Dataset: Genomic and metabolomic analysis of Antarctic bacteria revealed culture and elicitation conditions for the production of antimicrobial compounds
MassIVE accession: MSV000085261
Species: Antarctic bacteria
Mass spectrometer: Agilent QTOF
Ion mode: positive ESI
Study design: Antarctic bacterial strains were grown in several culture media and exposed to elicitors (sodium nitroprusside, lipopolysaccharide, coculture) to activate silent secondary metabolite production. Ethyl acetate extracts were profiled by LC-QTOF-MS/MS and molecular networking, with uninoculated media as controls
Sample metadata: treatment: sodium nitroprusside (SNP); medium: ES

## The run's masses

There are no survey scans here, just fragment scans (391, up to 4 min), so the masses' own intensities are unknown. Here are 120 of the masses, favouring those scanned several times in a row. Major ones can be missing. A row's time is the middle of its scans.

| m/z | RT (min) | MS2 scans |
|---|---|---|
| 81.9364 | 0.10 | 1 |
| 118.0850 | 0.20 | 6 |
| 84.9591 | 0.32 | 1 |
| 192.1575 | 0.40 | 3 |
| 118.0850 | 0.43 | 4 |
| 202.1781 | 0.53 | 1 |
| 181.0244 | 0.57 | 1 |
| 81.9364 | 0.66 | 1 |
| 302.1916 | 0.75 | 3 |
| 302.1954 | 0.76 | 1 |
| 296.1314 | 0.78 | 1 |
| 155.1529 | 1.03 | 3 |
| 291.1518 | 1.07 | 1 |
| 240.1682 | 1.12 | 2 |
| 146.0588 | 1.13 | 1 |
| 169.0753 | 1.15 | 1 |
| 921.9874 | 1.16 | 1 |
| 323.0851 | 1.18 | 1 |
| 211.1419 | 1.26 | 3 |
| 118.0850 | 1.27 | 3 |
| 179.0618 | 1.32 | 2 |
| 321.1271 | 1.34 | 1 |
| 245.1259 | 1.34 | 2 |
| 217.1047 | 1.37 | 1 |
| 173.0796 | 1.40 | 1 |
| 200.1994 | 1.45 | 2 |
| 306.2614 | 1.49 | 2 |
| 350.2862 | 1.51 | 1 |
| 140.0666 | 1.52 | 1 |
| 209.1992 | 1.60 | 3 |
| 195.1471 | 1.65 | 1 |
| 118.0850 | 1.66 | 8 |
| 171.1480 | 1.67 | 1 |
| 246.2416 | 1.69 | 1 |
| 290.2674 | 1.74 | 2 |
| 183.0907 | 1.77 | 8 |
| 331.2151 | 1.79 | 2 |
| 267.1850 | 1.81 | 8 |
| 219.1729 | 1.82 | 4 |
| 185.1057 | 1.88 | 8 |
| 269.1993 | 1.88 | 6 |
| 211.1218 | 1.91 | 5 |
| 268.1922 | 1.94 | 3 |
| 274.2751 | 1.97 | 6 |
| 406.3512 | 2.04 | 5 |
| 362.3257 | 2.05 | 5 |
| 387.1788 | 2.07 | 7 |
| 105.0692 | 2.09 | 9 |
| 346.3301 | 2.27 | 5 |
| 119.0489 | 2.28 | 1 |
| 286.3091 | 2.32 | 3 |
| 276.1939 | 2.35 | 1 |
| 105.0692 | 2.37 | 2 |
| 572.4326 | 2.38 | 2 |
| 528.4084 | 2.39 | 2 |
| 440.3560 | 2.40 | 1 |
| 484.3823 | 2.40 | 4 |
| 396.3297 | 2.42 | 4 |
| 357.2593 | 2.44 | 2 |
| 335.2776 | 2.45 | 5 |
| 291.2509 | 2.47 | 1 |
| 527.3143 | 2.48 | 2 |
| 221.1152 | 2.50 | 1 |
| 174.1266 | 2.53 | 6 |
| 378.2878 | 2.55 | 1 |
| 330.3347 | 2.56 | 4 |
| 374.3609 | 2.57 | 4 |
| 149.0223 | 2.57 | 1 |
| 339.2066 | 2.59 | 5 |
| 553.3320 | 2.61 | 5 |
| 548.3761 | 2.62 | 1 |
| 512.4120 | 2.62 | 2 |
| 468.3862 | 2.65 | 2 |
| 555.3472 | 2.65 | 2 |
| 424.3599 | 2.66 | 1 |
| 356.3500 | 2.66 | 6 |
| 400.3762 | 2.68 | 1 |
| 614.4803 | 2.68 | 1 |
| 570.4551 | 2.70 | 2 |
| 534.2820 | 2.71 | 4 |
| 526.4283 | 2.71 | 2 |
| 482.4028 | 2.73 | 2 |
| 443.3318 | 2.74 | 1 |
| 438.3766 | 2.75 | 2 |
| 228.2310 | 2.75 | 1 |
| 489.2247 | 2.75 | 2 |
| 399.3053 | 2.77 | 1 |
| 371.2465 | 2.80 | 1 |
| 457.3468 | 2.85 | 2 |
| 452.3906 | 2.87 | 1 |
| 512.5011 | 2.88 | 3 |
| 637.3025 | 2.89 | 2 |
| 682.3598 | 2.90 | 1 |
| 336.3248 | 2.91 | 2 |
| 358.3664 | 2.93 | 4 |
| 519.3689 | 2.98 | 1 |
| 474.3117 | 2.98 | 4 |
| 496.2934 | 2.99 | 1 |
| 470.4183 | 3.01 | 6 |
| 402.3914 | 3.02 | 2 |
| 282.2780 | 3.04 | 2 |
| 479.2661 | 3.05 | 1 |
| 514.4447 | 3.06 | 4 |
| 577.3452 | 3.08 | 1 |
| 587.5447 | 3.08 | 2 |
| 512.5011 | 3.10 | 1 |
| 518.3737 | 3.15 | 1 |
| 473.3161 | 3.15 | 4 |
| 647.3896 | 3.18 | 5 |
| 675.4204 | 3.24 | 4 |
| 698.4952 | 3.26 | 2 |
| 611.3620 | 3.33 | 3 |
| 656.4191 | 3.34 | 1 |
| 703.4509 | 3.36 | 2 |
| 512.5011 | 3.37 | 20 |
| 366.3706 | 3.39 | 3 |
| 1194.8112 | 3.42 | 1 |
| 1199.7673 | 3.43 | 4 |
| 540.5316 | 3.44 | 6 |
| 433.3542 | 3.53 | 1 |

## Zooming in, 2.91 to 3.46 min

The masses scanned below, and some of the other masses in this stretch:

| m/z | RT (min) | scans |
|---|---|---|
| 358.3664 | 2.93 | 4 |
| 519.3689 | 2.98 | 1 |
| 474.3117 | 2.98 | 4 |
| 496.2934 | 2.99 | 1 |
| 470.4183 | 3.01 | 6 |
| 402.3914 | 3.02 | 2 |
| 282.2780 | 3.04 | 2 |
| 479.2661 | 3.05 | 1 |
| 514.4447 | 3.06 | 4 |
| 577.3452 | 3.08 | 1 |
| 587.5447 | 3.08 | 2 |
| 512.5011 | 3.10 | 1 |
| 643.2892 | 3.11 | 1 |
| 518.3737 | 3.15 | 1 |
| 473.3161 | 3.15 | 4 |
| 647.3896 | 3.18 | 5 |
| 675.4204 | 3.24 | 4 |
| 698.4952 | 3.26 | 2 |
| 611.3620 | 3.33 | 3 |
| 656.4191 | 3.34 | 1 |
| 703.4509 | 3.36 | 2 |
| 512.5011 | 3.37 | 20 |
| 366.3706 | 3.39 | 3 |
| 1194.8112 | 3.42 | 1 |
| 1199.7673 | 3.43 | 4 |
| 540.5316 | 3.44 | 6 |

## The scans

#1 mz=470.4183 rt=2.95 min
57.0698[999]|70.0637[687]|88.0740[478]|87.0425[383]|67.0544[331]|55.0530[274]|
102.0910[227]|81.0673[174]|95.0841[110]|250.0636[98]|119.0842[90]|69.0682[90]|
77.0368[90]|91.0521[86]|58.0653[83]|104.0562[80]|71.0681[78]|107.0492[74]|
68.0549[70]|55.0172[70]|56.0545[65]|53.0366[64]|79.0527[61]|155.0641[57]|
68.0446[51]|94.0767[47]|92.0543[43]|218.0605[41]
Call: Ion formula probably C28H56NO4+. The call may need more than this one scan. Estimated probability 0.65.
Fragment ions: m/z 119.0842 C9H11+ | m/z 107.0492 C7H7O+ | m/z 95.0841 C7H11+ | m/z 87.0425 C4H7O2+ | m/z 79.0527 C6H7+ | m/z 77.0368 C6H5+ | m/z 69.0682 C5H9+ | m/z 67.0544 C5H7+ | m/z 57.0698 C4H9+ | m/z 55.0530 C4H7+ | m/z 55.0172 C3H3O+

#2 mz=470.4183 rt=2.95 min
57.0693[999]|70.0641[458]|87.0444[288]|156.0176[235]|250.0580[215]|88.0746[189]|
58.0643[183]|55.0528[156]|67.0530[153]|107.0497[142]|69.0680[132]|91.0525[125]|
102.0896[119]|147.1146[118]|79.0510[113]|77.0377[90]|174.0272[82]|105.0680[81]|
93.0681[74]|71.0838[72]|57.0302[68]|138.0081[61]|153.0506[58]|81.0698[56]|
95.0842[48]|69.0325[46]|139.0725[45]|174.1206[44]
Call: Formula candidates: C28H56NO4+, score 0.64. Under C28H56NO4+: fragment formulas: 107.0497 C7H7O+, 105.0680 C8H9+, 102.0896 C5H12NO+, 95.0842 C7H11+, 93.0681 C7H9+, 91.0525 C7H7+, 88.0746 C4H10NO+, 87.0444 C4H7O2+, 81.0698 C6H9+, 77.0377 C6H5+, 71.0838 C5H11+, 70.0641 C4H8N+, 69.0325 C4H5O+, 67.0530 C5H7+, 58.0643 C3H8N+, 57.0693 C4H9+, 55.0528 C4H7+.

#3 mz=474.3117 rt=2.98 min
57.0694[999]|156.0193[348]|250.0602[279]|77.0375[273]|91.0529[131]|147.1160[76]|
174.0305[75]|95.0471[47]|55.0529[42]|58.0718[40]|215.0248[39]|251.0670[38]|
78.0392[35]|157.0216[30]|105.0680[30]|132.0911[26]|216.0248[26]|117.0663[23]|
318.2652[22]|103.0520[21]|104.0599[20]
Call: Ion formula probably C28H45NO3P+. Estimated probability 0.79.
Chance of each structure for C28H44NO3P [M+H]+: CC(C)(C)c1ccc(OP(N)(=O)Oc2ccc(C(C)(C)C)cc2C(C)(C)C)c(C(C)(C)C)c1 (in silico): 0.15 | none of these: 0.85
Fragment ions: m/z 250.0602 C12H13NO3P+ | m/z 174.0305 C6H9NO3P+ | m/z 147.1160 C11H15+ | m/z 91.0529 C7H7+ | m/z 77.0375 C6H5+ | m/z 57.0694 C4H9+ | m/z 55.0529 C4H7+

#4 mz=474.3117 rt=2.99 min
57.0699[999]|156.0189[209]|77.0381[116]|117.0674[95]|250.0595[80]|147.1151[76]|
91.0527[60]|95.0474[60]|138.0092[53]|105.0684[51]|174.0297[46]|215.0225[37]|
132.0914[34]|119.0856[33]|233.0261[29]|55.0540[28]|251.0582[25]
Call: Ion formula probably C28H45NO3P+. Estimated probability 0.79. Likely class: Benzene and substituted derivatives.
Chance of each structure for C28H44NO3P [M+H]+: CC(C)(C)c1ccc(OP(N)(=O)Oc2ccc(C(C)(C)C)cc2C(C)(C)C)c(C(C)(C)C)c1 (in silico): 0.15 | none of these: 0.85
Fragment ions: m/z 250.0595 C12H13NO3P+ | m/z 174.0297 C6H9NO3P+ | m/z 147.1151 C11H15+ | m/z 105.0684 C8H9+ | m/z 91.0527 C7H7+ | m/z 77.0381 C6H5+ | m/z 57.0699 C4H9+

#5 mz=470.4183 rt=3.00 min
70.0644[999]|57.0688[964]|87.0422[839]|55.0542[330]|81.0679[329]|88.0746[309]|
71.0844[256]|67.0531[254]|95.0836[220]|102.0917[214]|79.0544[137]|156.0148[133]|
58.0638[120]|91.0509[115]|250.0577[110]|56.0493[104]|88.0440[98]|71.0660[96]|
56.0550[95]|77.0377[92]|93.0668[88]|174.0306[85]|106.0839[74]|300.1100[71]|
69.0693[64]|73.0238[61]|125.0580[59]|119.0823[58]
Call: Formula candidates: C28H56NO4+, score 0.78. Under C28H56NO4+: assigned ions: 125.0580 C7H9O2+, 102.0917 C5H12NO+, 95.0836 C7H11+, 88.0746 C4H10NO+, 87.0422 C4H7O2+, 79.0544 C6H7+, 77.0377 C6H5+, 71.0844 C5H11+, 70.0644 C4H8N+, 69.0693 C5H9+, 67.0531 C5H7+, 58.0638 C3H8N+, 57.0688 C4H9+, 56.0493 C3H6N+, 55.0542 C4H7+.

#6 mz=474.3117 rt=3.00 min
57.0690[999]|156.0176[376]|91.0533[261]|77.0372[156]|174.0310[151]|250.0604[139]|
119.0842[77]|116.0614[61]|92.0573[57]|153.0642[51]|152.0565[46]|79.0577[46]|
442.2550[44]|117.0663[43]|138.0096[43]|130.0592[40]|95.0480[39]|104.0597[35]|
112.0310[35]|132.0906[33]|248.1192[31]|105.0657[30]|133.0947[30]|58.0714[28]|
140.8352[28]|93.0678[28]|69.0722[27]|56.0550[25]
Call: Ion formula probably C28H45NO3P+. Estimated probability 0.79.
Chance of each structure for C28H44NO3P [M+H]+: CC(C)(C)c1ccc(OP(N)(=O)Oc2ccc(C(C)(C)C)cc2C(C)(C)C)c(C(C)(C)C)c1 (in silico): 0.15 | none of these: 0.85
Fragment ions: m/z 250.0604 C12H13NO3P+ | m/z 174.0310 C6H9NO3P+ | m/z 119.0842 C9H11+ | m/z 91.0533 C7H7+ | m/z 77.0372 C6H5+ | m/z 57.0690 C4H9+

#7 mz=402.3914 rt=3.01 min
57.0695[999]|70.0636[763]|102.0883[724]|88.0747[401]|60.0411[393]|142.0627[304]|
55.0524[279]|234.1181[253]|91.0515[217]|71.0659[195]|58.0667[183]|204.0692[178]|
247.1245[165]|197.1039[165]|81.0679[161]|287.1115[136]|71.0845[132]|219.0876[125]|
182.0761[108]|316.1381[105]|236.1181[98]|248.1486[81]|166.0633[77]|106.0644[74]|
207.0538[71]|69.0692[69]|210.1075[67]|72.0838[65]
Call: By mass alone: 88.0747 C4H10NO+, 71.0845 C5H11+, 70.0636 C4H8N+, 69.0692 C5H9+, 57.0695 C4H9+, 55.0524 C4H7+.

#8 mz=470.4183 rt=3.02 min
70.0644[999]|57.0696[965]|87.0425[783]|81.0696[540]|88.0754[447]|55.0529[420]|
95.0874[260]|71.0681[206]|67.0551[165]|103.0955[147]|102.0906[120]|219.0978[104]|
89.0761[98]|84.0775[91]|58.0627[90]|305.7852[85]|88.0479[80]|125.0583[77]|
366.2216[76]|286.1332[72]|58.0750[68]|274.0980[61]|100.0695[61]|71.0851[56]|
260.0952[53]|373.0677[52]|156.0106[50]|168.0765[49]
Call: Formula candidates: C28H56NO4+, score 0.80. Under C28H56NO4+: peaks explained: 125.0583 C7H9O2+, 102.0906 C5H12NO+, 88.0754 C4H10NO+, 87.0425 C4H7O2+, 81.0696 C6H9+, 71.0851 C5H11+, 70.0644 C4H8N+, 67.0551 C5H7+, 57.0696 C4H9+, 55.0529 C4H7+.

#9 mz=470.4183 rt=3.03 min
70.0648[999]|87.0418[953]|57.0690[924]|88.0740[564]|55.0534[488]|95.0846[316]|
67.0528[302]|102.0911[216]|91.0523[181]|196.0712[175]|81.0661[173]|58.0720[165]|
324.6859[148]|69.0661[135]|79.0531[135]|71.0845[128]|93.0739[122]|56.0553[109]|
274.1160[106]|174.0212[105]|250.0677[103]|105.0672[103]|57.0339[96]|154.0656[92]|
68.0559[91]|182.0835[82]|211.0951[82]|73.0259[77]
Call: By mass alone: 88.0740 C4H10NO+, 71.0845 C5H11+, 70.0648 C4H8N+, 57.0690 C4H9+, 57.0339 C3H5O+, 55.0534 C4H7+.

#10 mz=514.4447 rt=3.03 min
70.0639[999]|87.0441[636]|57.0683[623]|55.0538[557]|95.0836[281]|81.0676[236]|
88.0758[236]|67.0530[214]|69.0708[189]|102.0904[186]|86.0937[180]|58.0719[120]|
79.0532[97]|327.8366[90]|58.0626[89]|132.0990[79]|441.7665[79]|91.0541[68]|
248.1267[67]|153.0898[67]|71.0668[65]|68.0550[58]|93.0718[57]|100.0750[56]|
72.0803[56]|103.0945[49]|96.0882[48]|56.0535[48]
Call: Formula candidates: C30H60NO5+, score 0.80. Under C30H60NO5+: peaks explained: 153.0898 C9H13O2+, 95.0836 C7H11+, 91.0541 C7H7+, 87.0441 C4H7O2+, 79.0532 C6H7+, 69.0708 C5H9+, 67.0530 C5H7+, 57.0683 C4H9+, 55.0538 C4H7+.

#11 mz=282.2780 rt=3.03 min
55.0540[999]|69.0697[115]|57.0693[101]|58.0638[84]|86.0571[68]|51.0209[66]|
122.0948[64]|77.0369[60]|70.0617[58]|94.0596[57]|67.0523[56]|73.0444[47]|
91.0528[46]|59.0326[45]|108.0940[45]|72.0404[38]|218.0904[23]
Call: Ion formula C18H36NO+; adduct and structure open. Estimated probability 1.00.
Fragment ions: m/z 122.0948 C8H12N+ | m/z 91.0528 C7H7+ | m/z 77.0369 C6H5+ | m/z 69.0697 C5H9+ | m/z 58.0638 C3H8N+ | m/z 57.0693 C4H9+ | m/z 55.0540 C4H7+

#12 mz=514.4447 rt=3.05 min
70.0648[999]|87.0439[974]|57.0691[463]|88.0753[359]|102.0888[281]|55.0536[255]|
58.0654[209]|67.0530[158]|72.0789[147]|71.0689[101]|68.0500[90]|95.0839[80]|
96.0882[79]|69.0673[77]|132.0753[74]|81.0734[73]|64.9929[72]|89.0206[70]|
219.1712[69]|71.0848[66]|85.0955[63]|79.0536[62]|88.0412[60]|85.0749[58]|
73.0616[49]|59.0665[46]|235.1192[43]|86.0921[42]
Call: Formula candidates: C30H60NO5+, score 0.76. Under C30H60NO5+: assigned product ions: 95.0839 C7H11+, 87.0439 C4H7O2+, 79.0536 C6H7+, 71.0848 C5H11+, 67.0530 C5H7+, 57.0691 C4H9+, 55.0536 C4H7+.

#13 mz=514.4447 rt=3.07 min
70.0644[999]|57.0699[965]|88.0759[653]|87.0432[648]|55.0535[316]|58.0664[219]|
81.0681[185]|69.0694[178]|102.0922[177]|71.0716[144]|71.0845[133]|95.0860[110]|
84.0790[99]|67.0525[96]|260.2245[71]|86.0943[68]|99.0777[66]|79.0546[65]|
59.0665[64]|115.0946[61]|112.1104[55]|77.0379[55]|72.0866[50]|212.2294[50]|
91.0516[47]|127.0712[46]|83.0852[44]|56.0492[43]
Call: Formula candidates: C30H60NO5+, score 0.80. Under C30H60NO5+: fragments: 95.0860 C7H11+, 87.0432 C4H7O2+, 83.0852 C6H11+, 81.0681 C6H9+, 79.0546 C6H7+, 77.0379 C6H5+, 71.0845 C5H11+, 69.0694 C5H9+, 67.0525 C5H7+, 57.0699 C4H9+, 55.0535 C4H7+.

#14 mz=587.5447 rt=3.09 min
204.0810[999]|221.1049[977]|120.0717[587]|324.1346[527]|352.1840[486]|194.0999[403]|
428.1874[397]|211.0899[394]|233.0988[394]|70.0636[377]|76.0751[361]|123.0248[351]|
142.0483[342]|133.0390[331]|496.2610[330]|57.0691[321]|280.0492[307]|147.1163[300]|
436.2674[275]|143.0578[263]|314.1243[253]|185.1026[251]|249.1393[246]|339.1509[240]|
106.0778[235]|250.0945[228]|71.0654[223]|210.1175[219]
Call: Ion formula C36H72N2NaO2+; adduct and structure open. This ion alone may not settle the call. Much of the strong signal is not assigned to this ion.

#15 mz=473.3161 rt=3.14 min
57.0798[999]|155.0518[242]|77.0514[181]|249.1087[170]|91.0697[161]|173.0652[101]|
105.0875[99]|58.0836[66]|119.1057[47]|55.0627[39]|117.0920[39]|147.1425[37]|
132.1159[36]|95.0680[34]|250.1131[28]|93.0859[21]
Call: Ion formula C29H46O3P+; adduct and structure open. A better scan would help confirm this. Much of the strong signal is not assigned to this ion.

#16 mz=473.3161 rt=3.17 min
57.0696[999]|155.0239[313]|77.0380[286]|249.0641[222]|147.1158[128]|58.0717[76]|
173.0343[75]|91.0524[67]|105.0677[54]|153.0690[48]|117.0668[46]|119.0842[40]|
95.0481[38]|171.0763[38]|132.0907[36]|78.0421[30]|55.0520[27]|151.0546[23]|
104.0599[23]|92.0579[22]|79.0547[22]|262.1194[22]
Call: Ion formula C29H46O3P+; adduct and structure open. Estimated probability 0.98.
Fragment ions: m/z 173.0343 C7H10O3P+ | m/z 153.0690 C12H9+ | m/z 147.1158 C11H15+ | m/z 119.0842 C9H11+ | m/z 91.0524 C7H7+ | m/z 77.0380 C6H5+ | m/z 57.0696 C4H9+

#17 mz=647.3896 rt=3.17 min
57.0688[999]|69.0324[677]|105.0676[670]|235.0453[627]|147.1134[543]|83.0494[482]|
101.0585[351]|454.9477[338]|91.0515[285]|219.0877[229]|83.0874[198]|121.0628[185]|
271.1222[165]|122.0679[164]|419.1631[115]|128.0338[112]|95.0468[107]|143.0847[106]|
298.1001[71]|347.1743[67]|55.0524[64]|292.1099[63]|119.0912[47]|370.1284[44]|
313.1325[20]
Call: By mass alone: 57.0688 C4H9+, 55.0524 C4H7+.

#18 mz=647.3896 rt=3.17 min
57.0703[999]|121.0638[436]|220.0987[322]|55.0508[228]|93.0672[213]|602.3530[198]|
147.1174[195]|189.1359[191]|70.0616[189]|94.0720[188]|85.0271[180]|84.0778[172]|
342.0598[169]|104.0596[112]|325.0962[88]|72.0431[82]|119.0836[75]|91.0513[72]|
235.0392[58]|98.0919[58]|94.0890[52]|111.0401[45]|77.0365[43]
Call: By mass alone: 72.0431 C3H6NO+, 57.0703 C4H9+.

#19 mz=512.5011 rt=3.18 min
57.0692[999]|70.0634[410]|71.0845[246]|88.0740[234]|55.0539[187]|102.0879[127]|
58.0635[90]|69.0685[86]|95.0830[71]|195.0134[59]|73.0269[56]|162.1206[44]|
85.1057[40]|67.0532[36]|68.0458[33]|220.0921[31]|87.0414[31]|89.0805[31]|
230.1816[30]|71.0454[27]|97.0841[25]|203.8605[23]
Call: Formula candidates: C32H66NO3+, score 0.79. Under C32H66NO3+: peaks explained: 88.0740 C4H10NO+, 73.0269 C3H5O2+, 71.0845 C5H11+, 70.0634 C4H8N+, 69.0685 C5H9+, 58.0635 C3H8N+, 57.0692 C4H9+, 55.0539 C4H7+.

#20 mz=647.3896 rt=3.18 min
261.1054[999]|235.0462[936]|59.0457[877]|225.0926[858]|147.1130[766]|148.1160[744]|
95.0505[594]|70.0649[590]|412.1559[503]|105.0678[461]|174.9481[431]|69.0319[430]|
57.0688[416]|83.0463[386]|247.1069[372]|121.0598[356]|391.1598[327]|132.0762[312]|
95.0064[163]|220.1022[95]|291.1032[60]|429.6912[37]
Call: By mass alone: 70.0649 C4H8N+, 57.0688 C4H9+.

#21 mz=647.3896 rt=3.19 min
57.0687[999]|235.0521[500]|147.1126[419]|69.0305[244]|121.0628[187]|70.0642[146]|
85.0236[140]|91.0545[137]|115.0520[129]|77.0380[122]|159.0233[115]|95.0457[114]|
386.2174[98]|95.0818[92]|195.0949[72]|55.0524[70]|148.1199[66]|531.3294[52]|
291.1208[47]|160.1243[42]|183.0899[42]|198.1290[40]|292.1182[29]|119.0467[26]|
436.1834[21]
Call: By mass alone: 91.0545 C7H7+, 70.0642 C4H8N+, 57.0687 C4H9+, 55.0524 C4H7+.

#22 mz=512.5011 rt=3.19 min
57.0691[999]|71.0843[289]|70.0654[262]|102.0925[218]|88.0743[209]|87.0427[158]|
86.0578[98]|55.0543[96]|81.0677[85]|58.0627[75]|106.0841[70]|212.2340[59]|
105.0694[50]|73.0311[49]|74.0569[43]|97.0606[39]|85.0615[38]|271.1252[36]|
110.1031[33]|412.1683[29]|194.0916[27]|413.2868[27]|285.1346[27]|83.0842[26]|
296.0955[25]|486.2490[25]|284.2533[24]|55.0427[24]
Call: Formula candidates: C32H66NO3+, score 0.76. Under C32H66NO3+: fragments: 105.0694 C8H9+, 102.0925 C5H12NO+, 88.0743 C4H10NO+, 87.0427 C4H7O2+, 71.0843 C5H11+, 70.0654 C4H8N+, 57.0691 C4H9+, 55.0543 C4H7+.

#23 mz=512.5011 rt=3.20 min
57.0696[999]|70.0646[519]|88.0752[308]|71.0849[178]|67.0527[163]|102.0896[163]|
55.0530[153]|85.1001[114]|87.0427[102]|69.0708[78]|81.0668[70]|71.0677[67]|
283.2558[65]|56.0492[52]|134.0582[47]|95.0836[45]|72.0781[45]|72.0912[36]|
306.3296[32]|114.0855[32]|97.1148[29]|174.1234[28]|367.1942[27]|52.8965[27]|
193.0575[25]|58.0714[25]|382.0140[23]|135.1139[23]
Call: Formula candidates: C32H66NO3+, score 0.81. Under C32H66NO3+: assigned product ions: 102.0896 C5H12NO+, 95.0836 C7H11+, 88.0752 C4H10NO+, 87.0427 C4H7O2+, 85.1001 C6H13+, 71.0849 C5H11+, 70.0646 C4H8N+, 69.0708 C5H9+, 67.0527 C5H7+, 57.0696 C4H9+, 56.0492 C3H6N+, 55.0530 C4H7+.

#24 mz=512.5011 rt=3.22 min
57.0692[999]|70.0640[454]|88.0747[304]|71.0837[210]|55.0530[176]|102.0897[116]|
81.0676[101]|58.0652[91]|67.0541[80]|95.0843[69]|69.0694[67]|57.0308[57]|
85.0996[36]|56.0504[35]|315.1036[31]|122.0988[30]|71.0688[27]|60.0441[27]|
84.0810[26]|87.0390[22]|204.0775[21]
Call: Formula candidates: C32H66NO3+, score 0.79. Under C32H66NO3+: fragments: 102.0897 C5H12NO+, 95.0843 C7H11+, 88.0747 C4H10NO+, 71.0837 C5H11+, 70.0640 C4H8N+, 69.0694 C5H9+, 67.0541 C5H7+, 58.0652 C3H8N+, 57.0692 C4H9+, 55.0530 C4H7+.

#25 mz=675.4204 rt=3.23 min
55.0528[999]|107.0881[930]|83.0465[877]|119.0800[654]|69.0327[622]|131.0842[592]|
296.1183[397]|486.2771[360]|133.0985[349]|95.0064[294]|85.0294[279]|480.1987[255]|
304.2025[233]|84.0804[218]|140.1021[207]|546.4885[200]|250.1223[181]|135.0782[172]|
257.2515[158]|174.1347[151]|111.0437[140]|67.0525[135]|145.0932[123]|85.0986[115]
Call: By mass alone: 119.0800 C4H11N2O2+, 85.0294 C4H5O2+, 84.0804 C5H10N+, 55.0528 C4H7+.

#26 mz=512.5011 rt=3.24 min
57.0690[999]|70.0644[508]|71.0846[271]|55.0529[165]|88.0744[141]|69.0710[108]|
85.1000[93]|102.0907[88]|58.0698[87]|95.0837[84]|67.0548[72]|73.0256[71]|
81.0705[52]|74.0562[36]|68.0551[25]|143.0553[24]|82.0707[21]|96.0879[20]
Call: Formula candidates: C32H66NO3+, score 0.81. Under C32H66NO3+: assigned ions: 102.0907 C5H12NO+, 95.0837 C7H11+, 88.0744 C4H10NO+, 85.1000 C6H13+, 81.0705 C6H9+, 71.0846 C5H11+, 70.0644 C4H8N+, 69.0710 C5H9+, 67.0548 C5H7+, 57.0690 C4H9+, 55.0529 C4H7+.

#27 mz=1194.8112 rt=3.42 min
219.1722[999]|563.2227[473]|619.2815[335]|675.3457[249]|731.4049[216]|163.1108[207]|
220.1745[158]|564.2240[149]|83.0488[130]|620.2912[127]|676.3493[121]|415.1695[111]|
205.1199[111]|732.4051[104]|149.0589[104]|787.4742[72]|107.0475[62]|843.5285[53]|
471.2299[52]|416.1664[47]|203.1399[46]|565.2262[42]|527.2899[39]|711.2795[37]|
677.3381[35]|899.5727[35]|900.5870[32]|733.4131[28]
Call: [M+NH4]+ of C73H108O12, probably Antioxidant 1010, CC(C)(C)c1cc(CCC(=O)OCC(COC(=O)CCc2cc(C(C)(C)C)c(O)c(C(C)(C)C)c2)(COC(=O)CCc2cc(C(C)(C)C)c(O)c(C(C)(C)C)c2)COC(=O)CCc2cc(C(C)(C)C)c(O)c(C(C)(C)C)c2)cc(C(C)(C)C)c1O. Estimated probability 0.82.
Chance of each structure for C73H108O12 [M+NH4]+: Antioxidant 1010, CC(C)(C)c1cc(CCC(=O)OCC(COC(=O)CCc2cc(C(C)(C)C)c(O)c(C(C)(C)C)c2)(COC(=O)CCc2cc(C(C)(C)C)c(O)c(C(C)(C)C)c2)COC(=O)CCc2cc(C(C)(C)C)c(O)c(C(C)(C)C)c2)cc(C(C)(C)C)c1O: 0.82 | none of these: 0.18
Fragment ions: m/z 843.5285 C48H75O12+ | m/z 787.4742 C48H67O9+ | m/z 732.4051 C43H58NO9+ | m/z 731.4049 C40H59O12+ | m/z 675.3457 C40H51O9+ | m/z 471.2299 C34H31O2+ | m/z 219.1722 C15H23O+ from *Cc1cc(C(C)(C)C)c(O)c(C(C)(C)C)c1 | m/z 205.1199 C13H17O2+ | m/z 163.1108 C11H15O+ | m/z 149.0589 C9H9O2+ | m/z 107.0475 C7H7O+ hydroxybenzyl | m/z 83.0488 C5H7O+

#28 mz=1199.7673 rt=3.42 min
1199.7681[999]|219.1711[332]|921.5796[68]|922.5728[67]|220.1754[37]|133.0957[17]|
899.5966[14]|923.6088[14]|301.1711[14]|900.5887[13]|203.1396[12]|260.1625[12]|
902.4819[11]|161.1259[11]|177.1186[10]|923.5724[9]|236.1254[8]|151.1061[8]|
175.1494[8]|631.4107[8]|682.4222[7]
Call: Elutes with scan 27, and together they fit one molecule, C73H108O12, as [M+NH4]+ there and [M+Na]+ here. Antioxidant 1010, CC(C)(C)c1cc(CCC(=O)OCC(COC(=O)CCc2cc(C(C)(C)C)c(O)c(C(C)(C)C)c2)(COC(=O)CCc2cc(C(C)(C)C)c(O)c(C(C)(C)C)c2)COC(=O)CCc2cc(C(C)(C)C)c(O)c(C(C)(C)C)c2)cc(C(C)(C)C)c1O; C73H108O12, [M+Na]+. No standard was run. Estimated probability 0.90.
Chance of each structure for C73H108O12 [M+Na]+: Antioxidant 1010, CC(C)(C)c1cc(CCC(=O)OCC(COC(=O)CCc2cc(C(C)(C)C)c(O)c(C(C)(C)C)c2)(COC(=O)CCc2cc(C(C)(C)C)c(O)c(C(C)(C)C)c2)COC(=O)CCc2cc(C(C)(C)C)c(O)c(C(C)(C)C)c2)cc(C(C)(C)C)c1O: 0.90 | none of these: 0.10
Fragment ions: m/z 1199.7681 C73H108NaO12+ precursor | m/z 219.1711 C13H24NaO+

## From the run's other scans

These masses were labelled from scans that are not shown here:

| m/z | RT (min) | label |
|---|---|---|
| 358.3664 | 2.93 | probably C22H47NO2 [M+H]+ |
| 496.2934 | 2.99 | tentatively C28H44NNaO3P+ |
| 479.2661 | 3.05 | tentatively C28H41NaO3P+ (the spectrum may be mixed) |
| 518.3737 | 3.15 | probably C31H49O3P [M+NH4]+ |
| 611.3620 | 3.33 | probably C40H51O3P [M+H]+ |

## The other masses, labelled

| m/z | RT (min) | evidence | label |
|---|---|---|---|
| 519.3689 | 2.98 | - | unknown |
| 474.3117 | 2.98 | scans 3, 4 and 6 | tentatively C28H45NO3P+ |
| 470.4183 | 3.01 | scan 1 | tentatively C28H56NO4+ |
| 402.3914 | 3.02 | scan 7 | unknown |
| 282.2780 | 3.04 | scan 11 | C18H36NO+ |
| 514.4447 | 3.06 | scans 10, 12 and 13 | unknown |
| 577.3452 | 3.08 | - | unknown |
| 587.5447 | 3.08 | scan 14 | probably C36H72N2NaO2+ (the spectrum may be mixed) |
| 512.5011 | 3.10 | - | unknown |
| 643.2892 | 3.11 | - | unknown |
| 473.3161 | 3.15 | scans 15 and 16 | probably C29H46O3P+ (the spectrum may be mixed) |
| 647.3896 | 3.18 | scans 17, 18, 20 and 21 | unknown |
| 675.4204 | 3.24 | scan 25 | unknown |
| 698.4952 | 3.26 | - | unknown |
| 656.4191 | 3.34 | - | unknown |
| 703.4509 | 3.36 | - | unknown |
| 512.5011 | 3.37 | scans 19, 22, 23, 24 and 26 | unknown |
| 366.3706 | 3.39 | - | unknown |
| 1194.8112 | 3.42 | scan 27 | likely Antioxidant 1010, C73H108O12 [M+NH4]+, usually a lab contaminant |
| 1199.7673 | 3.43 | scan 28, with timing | probably [M+Na]+ of the molecule that gives 1194.8112 (likely Antioxidant 1010), usually a lab contaminant |
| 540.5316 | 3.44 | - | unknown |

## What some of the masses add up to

- At 3.42 min, 2 masses probably come from one molecule, likely Antioxidant 1010 (C73H108O12), usually a lab contaminant: 1194.8112 [M+NH4]+ and 1199.7673 [M+Na]+.